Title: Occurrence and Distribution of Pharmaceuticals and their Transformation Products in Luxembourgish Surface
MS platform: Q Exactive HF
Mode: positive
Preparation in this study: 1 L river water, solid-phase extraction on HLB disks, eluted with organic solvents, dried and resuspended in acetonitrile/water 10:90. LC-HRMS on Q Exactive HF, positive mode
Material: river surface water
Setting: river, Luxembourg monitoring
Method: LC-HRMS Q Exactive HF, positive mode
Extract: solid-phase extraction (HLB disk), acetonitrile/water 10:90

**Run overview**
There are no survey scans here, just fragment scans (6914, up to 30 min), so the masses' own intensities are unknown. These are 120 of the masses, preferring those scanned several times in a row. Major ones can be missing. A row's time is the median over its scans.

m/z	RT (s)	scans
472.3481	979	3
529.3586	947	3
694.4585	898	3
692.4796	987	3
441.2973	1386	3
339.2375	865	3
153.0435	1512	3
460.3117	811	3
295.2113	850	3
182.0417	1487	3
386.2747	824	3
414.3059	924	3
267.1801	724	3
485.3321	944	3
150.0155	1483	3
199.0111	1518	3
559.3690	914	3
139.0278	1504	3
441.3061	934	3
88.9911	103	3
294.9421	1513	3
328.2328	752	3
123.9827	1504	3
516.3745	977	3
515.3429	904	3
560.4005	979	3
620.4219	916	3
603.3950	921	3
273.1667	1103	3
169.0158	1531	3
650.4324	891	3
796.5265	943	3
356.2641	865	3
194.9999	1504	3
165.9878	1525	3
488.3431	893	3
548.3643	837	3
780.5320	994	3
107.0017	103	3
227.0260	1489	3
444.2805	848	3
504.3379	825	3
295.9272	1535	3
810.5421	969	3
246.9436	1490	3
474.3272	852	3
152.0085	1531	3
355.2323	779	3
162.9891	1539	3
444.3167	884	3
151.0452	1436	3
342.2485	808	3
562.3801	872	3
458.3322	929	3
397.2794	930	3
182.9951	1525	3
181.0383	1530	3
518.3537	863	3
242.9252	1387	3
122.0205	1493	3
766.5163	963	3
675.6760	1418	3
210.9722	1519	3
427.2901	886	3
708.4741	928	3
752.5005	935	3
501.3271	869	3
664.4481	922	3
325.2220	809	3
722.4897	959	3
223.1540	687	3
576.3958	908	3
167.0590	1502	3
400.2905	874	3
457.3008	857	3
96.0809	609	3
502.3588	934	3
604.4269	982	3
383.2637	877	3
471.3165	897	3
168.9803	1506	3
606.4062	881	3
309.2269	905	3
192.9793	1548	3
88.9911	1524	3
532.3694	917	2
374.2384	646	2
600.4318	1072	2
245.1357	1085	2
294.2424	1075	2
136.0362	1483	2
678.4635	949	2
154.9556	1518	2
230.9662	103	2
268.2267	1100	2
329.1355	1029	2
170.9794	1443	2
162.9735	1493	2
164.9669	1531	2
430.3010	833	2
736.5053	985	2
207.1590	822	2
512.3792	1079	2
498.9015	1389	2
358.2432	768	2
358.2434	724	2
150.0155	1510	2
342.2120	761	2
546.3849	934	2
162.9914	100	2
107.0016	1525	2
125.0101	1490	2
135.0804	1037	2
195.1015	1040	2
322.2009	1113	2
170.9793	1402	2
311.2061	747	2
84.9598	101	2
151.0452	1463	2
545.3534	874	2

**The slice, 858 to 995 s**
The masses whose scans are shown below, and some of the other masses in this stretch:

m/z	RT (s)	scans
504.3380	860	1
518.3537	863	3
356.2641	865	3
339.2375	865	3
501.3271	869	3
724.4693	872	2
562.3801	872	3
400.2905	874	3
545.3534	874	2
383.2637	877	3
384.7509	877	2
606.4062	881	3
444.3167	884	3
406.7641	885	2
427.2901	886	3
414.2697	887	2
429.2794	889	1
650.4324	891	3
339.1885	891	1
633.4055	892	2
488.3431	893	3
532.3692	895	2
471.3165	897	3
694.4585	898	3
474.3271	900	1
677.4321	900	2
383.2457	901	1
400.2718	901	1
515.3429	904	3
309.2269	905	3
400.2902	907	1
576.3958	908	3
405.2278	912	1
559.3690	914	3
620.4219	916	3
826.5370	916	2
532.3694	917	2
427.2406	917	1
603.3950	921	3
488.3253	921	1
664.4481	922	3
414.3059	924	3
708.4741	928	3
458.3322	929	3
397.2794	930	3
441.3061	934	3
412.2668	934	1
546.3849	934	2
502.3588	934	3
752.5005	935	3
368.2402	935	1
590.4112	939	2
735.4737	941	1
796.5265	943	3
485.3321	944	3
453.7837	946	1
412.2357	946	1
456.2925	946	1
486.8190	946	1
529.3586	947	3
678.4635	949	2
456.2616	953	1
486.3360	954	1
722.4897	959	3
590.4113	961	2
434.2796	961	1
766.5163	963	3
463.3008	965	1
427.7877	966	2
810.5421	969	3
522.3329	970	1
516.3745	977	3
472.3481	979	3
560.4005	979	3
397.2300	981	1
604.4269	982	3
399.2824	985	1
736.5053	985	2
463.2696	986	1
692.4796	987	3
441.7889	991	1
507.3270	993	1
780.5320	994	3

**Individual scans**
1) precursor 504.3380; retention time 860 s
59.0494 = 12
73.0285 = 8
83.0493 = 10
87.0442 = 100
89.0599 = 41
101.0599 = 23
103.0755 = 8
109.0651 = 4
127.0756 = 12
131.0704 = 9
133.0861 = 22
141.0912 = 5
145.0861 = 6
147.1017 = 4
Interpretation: Tentative composition C22H50NO11+. The call may need more than this one scan. Estimated probability 0.62.

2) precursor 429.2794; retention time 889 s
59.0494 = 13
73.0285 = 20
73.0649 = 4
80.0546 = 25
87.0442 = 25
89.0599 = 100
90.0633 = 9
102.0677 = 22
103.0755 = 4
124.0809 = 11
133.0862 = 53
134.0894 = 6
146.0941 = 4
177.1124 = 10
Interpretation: Small ions: 133.0862 C6H13O3+, 89.0599 C4H9O2+, 87.0442 C4H7O2+, 73.0285 C3H5O2+, 59.0494 C3H7O+. Possible markers: 133.0862 (polyethylene glycol unit), 89.0599 (polyethylene glycol unit).

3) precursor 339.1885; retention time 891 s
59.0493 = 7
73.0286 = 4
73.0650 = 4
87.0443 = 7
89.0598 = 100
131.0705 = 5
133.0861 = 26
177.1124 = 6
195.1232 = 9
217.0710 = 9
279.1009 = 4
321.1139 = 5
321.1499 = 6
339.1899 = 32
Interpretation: Small ions: 133.0861 C6H13O3+, 131.0705 C6H11O3+, 89.0598 C4H9O2+, 87.0443 C4H7O2+, 59.0493 C3H7O+. Possible markers: 133.0861 (polyethylene glycol unit), 89.0598 (polyethylene glycol unit).

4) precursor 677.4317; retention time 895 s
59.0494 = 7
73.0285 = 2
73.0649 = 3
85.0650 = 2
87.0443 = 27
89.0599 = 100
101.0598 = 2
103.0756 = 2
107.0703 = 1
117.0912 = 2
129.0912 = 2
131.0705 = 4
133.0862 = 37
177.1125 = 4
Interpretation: Assigned product ions: 133.0862 C6H13O3+, 89.0599 C4H9O2+, 87.0443 C4H7O2+. Tentative composition C31H65O15+. Estimated probability 0.69. Likely class: Organooxygen compounds.

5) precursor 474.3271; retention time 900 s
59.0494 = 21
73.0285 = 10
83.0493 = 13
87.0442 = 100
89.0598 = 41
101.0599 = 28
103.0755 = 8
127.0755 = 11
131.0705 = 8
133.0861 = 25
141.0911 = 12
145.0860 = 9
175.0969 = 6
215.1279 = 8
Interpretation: Fragments: 89.0598 C4H9O2+, 87.0442 C4H7O2+. Tentative composition C21H48NO10+. Estimated probability 0.58.
Structure candidates for C21H44O10 [M+NH4]+, most likely first: CCCOCCOCCOCCOCCOCCOCCOCCOCCOCCO, p=0.20; CC(C)C(O)COCCOCCOCCOCCOCCOCCOCCOCCO, p=0.04; CC(C)OCCOCCOCCOCCOCCOCCOCCOCCOCCO, p=0.03; CCCC(O)COCCOCCOCCOCCOCCOCCOCCOCCO, p=0.03; something else, p=0.70

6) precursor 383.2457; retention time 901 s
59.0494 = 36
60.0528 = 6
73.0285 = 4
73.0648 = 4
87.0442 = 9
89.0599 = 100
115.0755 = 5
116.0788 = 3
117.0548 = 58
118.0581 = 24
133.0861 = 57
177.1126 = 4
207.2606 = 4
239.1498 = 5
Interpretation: Small ions: 133.0861 C6H13O3+, 117.0548 C5H9O3+, 89.0599 C4H9O2+, 87.0442 C4H7O2+, 59.0494 C3H7O+. Possible markers: 133.0861 (polyethylene glycol unit), 89.0599 (polyethylene glycol unit).

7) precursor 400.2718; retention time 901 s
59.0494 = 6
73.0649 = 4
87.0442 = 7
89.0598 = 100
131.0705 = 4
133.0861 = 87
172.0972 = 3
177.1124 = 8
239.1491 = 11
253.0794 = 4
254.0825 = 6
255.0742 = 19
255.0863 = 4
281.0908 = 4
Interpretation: Small ions: 89.0598 C4H9O2+, 87.0442 C4H7O2+, 59.0494 C3H7O+. Possible markers: 89.0598 (polyethylene glycol unit).

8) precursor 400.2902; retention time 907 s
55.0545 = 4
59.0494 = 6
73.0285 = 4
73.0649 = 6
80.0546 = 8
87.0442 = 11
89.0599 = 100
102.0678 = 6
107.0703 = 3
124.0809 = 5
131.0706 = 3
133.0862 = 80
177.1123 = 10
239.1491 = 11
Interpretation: Fragments: 239.1491 C10H23O6+, 177.1123 C8H17O4+, 133.0862 C6H13O3+, 89.0599 C4H9O2+, 87.0442 C4H7O2+, 59.0494 C3H7O+. Tentative composition C18H42NO8+. Estimated probability 0.51.

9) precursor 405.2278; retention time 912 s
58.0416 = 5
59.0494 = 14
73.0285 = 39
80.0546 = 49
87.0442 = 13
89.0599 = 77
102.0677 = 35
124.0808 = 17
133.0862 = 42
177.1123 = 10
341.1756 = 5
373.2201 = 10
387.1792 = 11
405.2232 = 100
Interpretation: Assigned product ions: 73.0285 C3H5O2+, 59.0494 C3H7O+. Tentative composition C23H33O6+. Estimated probability 0.87.

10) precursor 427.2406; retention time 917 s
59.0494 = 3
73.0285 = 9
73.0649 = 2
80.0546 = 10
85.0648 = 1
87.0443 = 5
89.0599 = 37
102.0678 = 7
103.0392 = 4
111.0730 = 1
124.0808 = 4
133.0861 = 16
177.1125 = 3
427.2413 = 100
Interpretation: Small ions: 133.0861 C6H13O3+, 103.0392 C4H7O3+, 89.0599 C4H9O2+, 87.0443 C4H7O2+, 73.0285 C3H5O2+. Possible markers: 133.0861 (polyethylene glycol unit), 89.0599 (polyethylene glycol unit).

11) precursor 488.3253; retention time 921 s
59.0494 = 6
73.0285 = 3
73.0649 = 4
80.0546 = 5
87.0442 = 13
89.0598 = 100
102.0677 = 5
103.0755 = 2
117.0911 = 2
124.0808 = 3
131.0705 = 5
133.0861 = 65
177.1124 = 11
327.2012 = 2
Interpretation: Assigned ions: 133.0861 C6H13O3+, 89.0598 C4H9O2+. Tentative composition C25H46NO8+. Estimated probability 0.64.

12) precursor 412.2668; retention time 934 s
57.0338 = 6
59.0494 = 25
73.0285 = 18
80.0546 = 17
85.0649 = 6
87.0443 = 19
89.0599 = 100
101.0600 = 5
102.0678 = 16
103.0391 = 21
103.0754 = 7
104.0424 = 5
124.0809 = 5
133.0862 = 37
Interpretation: Small ions: 133.0862 C6H13O3+, 103.0391 C4H7O3+, 89.0599 C4H9O2+, 87.0443 C4H7O2+, 59.0494 C3H7O+. Possible markers: 133.0862 (polyethylene glycol unit), 89.0599 (polyethylene glycol unit).

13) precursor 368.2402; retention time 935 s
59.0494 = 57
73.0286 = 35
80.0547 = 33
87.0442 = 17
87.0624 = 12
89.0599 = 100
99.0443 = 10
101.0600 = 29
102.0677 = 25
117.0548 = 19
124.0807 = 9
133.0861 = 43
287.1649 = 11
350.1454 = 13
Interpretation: Small ions: 133.0861 C6H13O3+, 101.0600 C5H9O2+, 89.0599 C4H9O2+, 73.0286 C3H5O2+, 59.0494 C3H7O+. Possible markers: 133.0861 (polyethylene glycol unit), 89.0599 (polyethylene glycol unit).

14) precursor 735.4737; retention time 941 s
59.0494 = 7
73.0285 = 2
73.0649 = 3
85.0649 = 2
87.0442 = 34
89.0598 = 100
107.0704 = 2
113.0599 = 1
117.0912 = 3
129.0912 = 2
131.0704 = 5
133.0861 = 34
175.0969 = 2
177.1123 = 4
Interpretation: Tentative composition C34H71O16+. Another ion of the same compound would help confirm this. Estimated probability 0.80.

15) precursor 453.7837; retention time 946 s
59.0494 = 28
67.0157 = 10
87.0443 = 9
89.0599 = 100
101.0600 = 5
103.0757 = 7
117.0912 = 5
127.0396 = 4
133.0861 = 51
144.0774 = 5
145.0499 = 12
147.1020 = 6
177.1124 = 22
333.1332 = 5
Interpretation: Small ions: 133.0861 C6H13O3+, 103.0757 C5H11O2+, 89.0599 C4H9O2+, 87.0443 C4H7O2+, 59.0494 C3H7O+. Possible markers: 133.0861 (polyethylene glycol unit), 89.0599 (polyethylene glycol unit).

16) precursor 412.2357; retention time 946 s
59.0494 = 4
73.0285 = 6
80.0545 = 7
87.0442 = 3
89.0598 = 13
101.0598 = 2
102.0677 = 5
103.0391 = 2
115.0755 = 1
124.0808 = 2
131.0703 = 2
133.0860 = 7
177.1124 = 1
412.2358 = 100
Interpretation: Small ions: 103.0391 C4H7O3+, 89.0598 C4H9O2+, 87.0442 C4H7O2+, 73.0285 C3H5O2+, 59.0494 C3H7O+. Possible markers: 89.0598 (polyethylene glycol unit).

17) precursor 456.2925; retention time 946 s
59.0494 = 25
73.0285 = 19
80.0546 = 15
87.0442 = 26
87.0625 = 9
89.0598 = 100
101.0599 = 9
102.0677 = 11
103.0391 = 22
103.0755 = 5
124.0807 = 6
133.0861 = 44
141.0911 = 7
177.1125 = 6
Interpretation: Small ions: 133.0861 C6H13O3+, 103.0391 C4H7O3+, 89.0598 C4H9O2+, 87.0442 C4H7O2+, 59.0494 C3H7O+. Possible markers: 133.0861 (polyethylene glycol unit), 89.0598 (polyethylene glycol unit).

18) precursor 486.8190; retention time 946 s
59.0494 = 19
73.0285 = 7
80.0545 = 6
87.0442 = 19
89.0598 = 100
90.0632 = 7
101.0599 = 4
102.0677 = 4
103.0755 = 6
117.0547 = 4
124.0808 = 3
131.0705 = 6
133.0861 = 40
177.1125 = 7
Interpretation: Small ions: 133.0861 C6H13O3+, 89.0598 C4H9O2+, 87.0442 C4H7O2+, 73.0285 C3H5O2+, 59.0494 C3H7O+. Possible markers: 133.0861 (polyethylene glycol unit), 89.0598 (polyethylene glycol unit).

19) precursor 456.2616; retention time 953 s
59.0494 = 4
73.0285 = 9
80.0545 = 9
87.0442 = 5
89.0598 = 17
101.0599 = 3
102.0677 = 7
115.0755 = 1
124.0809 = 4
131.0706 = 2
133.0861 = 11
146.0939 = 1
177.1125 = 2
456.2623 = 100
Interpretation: Small ions: 101.0599 C5H9O2+, 89.0598 C4H9O2+, 87.0442 C4H7O2+, 73.0285 C3H5O2+, 59.0494 C3H7O+. Possible markers: 89.0598 (polyethylene glycol unit).

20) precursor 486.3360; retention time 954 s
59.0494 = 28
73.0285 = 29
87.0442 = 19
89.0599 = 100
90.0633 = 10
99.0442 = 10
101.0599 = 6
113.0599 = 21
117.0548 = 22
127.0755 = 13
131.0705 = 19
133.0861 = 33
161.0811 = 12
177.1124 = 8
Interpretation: Tentative composition C23H49O10+. What was isolated is the M+1 isotope of that ion. Estimated probability 0.75.

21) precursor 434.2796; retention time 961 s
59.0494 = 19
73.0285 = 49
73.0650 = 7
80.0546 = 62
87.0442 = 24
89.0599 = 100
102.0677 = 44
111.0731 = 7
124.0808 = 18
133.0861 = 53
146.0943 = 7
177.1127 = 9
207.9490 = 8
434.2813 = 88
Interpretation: Small ions: 133.0861 C6H13O3+, 89.0599 C4H9O2+, 87.0442 C4H7O2+, 73.0285 C3H5O2+, 59.0494 C3H7O+. Possible markers: 133.0861 (polyethylene glycol unit), 89.0599 (polyethylene glycol unit).

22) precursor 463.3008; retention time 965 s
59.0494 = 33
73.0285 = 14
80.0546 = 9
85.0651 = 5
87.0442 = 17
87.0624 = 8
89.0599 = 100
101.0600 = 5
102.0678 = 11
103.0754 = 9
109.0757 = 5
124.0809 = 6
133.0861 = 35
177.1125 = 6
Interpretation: Small ions: 133.0861 C6H13O3+, 89.0599 C4H9O2+, 87.0442 C4H7O2+, 73.0285 C3H5O2+, 59.0494 C3H7O+. Possible markers: 133.0861 (polyethylene glycol unit), 89.0599 (polyethylene glycol unit). Ranked ion formulas (unconfirmed): C22H43N2O8+, score 0.18.

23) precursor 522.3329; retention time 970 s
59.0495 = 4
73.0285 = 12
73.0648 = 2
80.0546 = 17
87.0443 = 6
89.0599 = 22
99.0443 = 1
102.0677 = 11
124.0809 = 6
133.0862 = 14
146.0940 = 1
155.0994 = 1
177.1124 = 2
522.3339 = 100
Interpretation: Small ions: 133.0862 C6H13O3+, 89.0599 C4H9O2+, 87.0443 C4H7O2+, 73.0285 C3H5O2+, 59.0495 C3H7O+. Possible markers: 133.0862 (polyethylene glycol unit), 89.0599 (polyethylene glycol unit).

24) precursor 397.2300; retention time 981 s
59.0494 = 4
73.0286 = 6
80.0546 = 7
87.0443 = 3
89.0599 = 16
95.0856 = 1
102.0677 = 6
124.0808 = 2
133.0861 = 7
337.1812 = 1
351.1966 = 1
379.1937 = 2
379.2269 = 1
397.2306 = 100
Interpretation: Small ions: 133.0861 C6H13O3+, 89.0599 C4H9O2+, 87.0443 C4H7O2+, 73.0286 C3H5O2+, 59.0494 C3H7O+. Possible markers: 133.0861 (polyethylene glycol unit), 89.0599 (polyethylene glycol unit).

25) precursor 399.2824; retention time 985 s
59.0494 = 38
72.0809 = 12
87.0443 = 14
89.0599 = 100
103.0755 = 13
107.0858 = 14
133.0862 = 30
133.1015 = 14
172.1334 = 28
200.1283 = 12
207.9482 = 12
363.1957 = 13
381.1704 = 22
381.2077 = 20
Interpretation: Small ions: 133.1015 C10H13+, 133.0862 C6H13O3+, 107.0858 C8H11+, 89.0599 C4H9O2+, 59.0494 C3H7O+. Possible markers: 133.0862 (polyethylene glycol unit), 89.0599 (polyethylene glycol unit).

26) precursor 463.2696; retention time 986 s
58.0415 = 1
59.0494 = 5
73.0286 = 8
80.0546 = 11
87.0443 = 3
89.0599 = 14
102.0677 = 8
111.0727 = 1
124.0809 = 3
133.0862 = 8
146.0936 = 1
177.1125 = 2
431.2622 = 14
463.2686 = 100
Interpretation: Small ions: 133.0862 C6H13O3+, 89.0599 C4H9O2+, 87.0443 C4H7O2+, 73.0286 C3H5O2+, 59.0494 C3H7O+. Possible markers: 133.0862 (polyethylene glycol unit), 89.0599 (polyethylene glycol unit).

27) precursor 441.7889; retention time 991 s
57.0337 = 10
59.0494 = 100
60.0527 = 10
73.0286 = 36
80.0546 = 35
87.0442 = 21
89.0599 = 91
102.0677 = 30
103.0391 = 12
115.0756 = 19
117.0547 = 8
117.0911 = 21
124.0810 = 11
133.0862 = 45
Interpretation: Small ions: 133.0862 C6H13O3+, 89.0599 C4H9O2+, 87.0442 C4H7O2+, 73.0286 C3H5O2+, 59.0494 C3H7O+. Possible markers: 133.0862 (polyethylene glycol unit), 89.0599 (polyethylene glycol unit).

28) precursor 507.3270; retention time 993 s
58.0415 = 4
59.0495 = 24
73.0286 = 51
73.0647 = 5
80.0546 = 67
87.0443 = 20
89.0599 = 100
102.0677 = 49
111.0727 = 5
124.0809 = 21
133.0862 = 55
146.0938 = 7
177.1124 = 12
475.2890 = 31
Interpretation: Small ions: 133.0862 C6H13O3+, 89.0599 C4H9O2+, 87.0443 C4H7O2+, 73.0286 C3H5O2+, 59.0495 C3H7O+. Possible markers: 133.0862 (polyethylene glycol unit), 89.0599 (polyethylene glycol unit).

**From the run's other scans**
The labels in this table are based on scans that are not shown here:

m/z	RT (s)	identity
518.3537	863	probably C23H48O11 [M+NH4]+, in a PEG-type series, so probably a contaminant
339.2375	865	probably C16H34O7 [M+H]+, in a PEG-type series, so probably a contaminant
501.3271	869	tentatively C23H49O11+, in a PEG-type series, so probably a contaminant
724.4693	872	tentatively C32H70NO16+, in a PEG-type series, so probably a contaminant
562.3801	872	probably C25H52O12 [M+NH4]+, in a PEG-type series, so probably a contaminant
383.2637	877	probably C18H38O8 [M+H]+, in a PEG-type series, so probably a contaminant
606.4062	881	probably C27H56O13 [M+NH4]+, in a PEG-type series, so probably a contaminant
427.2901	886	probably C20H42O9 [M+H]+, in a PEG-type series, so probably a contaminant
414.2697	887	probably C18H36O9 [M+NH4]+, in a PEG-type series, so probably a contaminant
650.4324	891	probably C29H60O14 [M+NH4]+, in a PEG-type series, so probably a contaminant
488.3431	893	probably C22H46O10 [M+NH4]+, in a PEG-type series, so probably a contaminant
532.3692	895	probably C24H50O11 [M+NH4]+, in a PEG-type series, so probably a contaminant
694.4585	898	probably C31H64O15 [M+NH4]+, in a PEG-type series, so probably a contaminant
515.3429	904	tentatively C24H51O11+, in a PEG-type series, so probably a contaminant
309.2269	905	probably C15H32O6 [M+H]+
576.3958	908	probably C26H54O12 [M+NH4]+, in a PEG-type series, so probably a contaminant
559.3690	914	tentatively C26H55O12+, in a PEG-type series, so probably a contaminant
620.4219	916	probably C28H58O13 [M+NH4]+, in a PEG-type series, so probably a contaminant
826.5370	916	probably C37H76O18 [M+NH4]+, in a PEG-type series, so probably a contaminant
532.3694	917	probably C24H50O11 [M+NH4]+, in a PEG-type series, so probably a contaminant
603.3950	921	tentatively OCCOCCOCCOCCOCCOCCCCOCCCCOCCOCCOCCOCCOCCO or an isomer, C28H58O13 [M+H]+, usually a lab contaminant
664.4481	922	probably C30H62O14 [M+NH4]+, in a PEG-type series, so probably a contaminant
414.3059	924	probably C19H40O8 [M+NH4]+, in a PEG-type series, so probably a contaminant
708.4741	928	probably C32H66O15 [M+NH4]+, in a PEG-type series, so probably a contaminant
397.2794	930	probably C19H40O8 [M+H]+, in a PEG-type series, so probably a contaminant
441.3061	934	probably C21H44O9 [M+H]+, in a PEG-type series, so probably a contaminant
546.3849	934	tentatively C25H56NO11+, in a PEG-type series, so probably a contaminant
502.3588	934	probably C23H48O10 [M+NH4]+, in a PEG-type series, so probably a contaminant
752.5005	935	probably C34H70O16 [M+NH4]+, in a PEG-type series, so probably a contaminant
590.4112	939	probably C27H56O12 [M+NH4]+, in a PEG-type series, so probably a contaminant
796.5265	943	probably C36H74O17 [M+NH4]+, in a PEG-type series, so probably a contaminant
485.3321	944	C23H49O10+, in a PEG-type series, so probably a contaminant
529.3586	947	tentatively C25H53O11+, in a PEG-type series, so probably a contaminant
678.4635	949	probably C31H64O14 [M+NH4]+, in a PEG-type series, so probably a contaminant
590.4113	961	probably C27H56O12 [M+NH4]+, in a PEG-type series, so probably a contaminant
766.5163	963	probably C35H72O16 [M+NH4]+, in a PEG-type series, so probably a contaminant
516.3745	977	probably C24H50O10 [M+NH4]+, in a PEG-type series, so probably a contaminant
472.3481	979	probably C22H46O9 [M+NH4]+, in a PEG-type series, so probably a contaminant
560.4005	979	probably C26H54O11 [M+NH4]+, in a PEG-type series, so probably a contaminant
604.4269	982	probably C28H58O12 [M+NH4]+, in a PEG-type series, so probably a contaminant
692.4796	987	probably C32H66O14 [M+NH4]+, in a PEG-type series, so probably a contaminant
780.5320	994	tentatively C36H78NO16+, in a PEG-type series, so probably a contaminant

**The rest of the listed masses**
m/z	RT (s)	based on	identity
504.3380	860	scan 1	tentatively C22H50NO11+, in a PEG-type series, so probably a contaminant
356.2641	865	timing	probably [M+NH4]+ of the molecule that gives 339.2375 (C16H34O7), in a PEG-type series, so probably a contaminant
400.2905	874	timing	probably [M+NH4]+ of the molecule that gives 383.2637 (C18H38O8), in a PEG-type series, so probably a contaminant
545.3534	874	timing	probably [M+H]+ of the molecule that gives 562.3801 (C25H52O12), in a PEG-type series, so probably a contaminant
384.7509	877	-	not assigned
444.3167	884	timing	probably [M+NH4]+ of the molecule that gives 427.2901 (C20H42O9), in a PEG-type series, so probably a contaminant
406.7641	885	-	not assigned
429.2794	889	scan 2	not assigned
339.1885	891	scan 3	not assigned
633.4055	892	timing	probably [M+H]+ of the molecule that gives 650.4324 (C29H60O14), in a PEG-type series, so probably a contaminant
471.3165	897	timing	probably [M+H]+ of the molecule that gives 488.3431 (C22H46O10), in a PEG-type series, so probably a contaminant
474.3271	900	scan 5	tentatively C21H48NO10+, in a PEG-type series, so probably a contaminant
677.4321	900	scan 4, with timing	probably [M+H]+ of the molecule that gives 694.4585 (C31H64O15), in a PEG-type series, so probably a contaminant
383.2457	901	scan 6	not assigned
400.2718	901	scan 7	not assigned
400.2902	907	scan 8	tentatively C18H42NO8+, in a PEG-type series, so probably a contaminant
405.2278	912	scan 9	tentatively C23H33O6+
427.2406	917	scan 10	not assigned
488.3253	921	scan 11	tentatively C25H46NO8+
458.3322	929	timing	probably [M+NH4]+ of the molecule that gives 441.3061 (C21H44O9), in a PEG-type series, so probably a contaminant
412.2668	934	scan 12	not assigned
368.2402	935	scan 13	not assigned
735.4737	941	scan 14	tentatively C34H71O16+, in a PEG-type series, so probably a contaminant
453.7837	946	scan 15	not assigned
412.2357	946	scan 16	not assigned
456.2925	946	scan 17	not assigned
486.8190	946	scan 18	not assigned
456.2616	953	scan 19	not assigned
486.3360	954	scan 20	perhaps an isotope peak of C23H49O10+
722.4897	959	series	probably a PEG-type polymer or detergent, in a series 44.026 Da apart in neutral mass
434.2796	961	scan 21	not assigned
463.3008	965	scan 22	not assigned
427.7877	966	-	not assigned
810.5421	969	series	probably a PEG-type polymer or detergent, in a series 44.026 Da apart in neutral mass
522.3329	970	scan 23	not assigned
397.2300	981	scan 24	not assigned
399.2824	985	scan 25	not assigned
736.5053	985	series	probably a PEG-type polymer or detergent, in a series 44.026 Da apart in neutral mass
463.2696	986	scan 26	not assigned
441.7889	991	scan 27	not assigned
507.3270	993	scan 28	not assigned

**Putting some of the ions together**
- At 865 s, 2 masses probably come from one molecule, C16H34O7, in a PEG-type series, so probably a contaminant: 339.2375 [M+H]+ and 356.2641 [M+NH4]+.
- At 872 s, 2 masses probably come from one molecule, C25H52O12, in a PEG-type series, so probably a contaminant: 562.3801 [M+NH4]+ and 545.3534 [M+H]+.
- At 877 s, 2 masses probably come from one molecule, C18H38O8, in a PEG-type series, so probably a contaminant: 383.2637 [M+H]+ and 400.2905 [M+NH4]+.
- At 886 s, 2 masses probably come from one molecule, C20H42O9, in a PEG-type series, so probably a contaminant: 427.2901 [M+H]+ and 444.3167 [M+NH4]+.
- At 891 s, 2 masses probably come from one molecule, C29H60O14, in a PEG-type series, so probably a contaminant: 650.4324 [M+NH4]+ and 633.4055 [M+H]+.
- At 893 s, 2 masses probably come from one molecule, C22H46O10, in a PEG-type series, so probably a contaminant: 488.3431 [M+NH4]+ and 471.3165 [M+H]+.
- At 898 s, 2 masses probably come from one molecule, C31H64O15, in a PEG-type series, so probably a contaminant: 694.4585 [M+NH4]+ and 677.4321 [M+H]+.
- At 934 s, 2 masses probably come from one molecule, C21H44O9, in a PEG-type series, so probably a contaminant: 441.3061 [M+H]+ and 458.3322 [M+NH4]+.